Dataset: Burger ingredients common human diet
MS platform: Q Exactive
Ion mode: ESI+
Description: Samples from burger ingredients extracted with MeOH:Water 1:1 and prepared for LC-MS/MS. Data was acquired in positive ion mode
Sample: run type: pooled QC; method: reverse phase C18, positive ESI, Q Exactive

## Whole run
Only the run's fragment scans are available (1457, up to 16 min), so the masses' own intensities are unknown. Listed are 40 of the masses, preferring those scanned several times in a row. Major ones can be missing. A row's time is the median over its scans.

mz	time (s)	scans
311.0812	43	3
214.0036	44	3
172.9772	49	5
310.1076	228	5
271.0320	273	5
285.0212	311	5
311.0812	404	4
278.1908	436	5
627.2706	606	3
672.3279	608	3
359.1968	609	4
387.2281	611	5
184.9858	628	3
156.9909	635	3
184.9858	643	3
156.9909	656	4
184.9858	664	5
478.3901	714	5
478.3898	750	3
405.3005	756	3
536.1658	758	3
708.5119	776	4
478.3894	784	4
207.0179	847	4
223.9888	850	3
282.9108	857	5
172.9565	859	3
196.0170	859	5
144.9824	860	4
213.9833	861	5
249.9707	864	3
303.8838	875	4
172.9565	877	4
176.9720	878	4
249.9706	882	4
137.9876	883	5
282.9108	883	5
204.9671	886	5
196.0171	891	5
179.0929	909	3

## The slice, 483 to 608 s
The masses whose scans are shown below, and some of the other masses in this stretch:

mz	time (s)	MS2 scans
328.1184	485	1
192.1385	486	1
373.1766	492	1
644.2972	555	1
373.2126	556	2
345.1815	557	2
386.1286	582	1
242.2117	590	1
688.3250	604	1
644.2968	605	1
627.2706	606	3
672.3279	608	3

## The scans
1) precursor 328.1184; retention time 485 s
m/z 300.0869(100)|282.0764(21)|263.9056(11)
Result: C18H18NO5+; most likely C18H17NO5 as [M+H]+. No structure assigned.
Annotated peaks: 300.0869 C16H14NO5+ (loss of C2H4); 282.0764 C16H12NO4+ (loss of C2H6O)

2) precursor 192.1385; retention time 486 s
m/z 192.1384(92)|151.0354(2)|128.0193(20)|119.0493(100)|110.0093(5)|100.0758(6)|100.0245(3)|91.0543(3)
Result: Composition C12H18NO+; not identified further. Likely class: Benzene and substituted derivatives.
Annotated peaks: 192.1384 precursor; 119.0493 C8H7O+ (loss of C4H11N); 100.0758 C5H10NO+ (loss of C7H8)

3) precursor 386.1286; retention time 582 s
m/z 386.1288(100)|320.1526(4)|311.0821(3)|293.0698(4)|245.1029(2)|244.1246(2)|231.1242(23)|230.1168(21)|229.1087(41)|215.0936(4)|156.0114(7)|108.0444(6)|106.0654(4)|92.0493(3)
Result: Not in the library, but it fragments like Sulfapyrazole (Cc1cc(NS(=O)(=O)c2ccc(N)cc2)n(-c2ccccc2)n1) offset by +57.0215 = +C2H3NO. (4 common, 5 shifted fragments) That gives C18H19N5O3S ([M+H]+). The link is tentative.
Annotated peaks: 386.1288 precursor; 293.0698 C12H13N4O3S+ (loss of C6H7N); 231.1242 C12H15N4O+ (loss of C6H5NO2S); 230.1168 C12H14N4O+•; 229.1087 C12H13N4O+ (loss of C6H7NO2S); 215.0936 C11H11N4O+ (loss of C7H9NO2S); 156.0114 C6H6NO2S+; 108.0444 C6H6NO+; 106.0654 C7H8N+; 92.0493 C6H6N+

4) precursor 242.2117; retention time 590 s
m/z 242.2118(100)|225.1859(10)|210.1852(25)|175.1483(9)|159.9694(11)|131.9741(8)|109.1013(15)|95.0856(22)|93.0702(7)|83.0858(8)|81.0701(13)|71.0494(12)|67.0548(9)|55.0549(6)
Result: Composition C14H28NO2+; not identified further.
Annotated peaks: 242.2118 precursor; 225.1859 C14H25O2+ (loss of NH3); 210.1852 C13H24NO+ (loss of CH4O); 175.1483 C13H19+; 109.1013 C8H13+ (loss of C6H15NO2); 95.0856 C7H11+ (loss of C7H17NO2); 93.0702 C7H9+; 83.0858 C6H11+ (loss of C8H17NO2); 81.0701 C6H9+ (loss of C8H19NO2); 71.0494 C4H7O+ (loss of C10H21NO); 67.0548 C5H7+ (loss of C9H21NO2); 55.0549 C4H7+ (loss of C10H21NO2)

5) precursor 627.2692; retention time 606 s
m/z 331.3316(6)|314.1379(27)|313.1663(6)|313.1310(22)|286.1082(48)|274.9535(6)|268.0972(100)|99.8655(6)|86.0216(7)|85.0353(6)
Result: Composition C36H39N2O8+; not identified further. Likely class: Coumarins and derivatives.
Annotated peaks: 313.1310 C18H19NO4+•; 286.1082 C16H16NO4+; 268.0972 C16H14NO3+

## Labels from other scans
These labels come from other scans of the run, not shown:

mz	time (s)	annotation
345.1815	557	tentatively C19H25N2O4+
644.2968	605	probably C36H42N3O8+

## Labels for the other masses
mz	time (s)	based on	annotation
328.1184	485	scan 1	probably C18H17NO5 [M+H]+
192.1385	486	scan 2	C12H18NO+
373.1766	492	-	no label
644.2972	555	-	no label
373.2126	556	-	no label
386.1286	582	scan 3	probably C18H19N5O3S [M+H]+
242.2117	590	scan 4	C14H28NO2+
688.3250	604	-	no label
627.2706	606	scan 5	C36H39N2O8+
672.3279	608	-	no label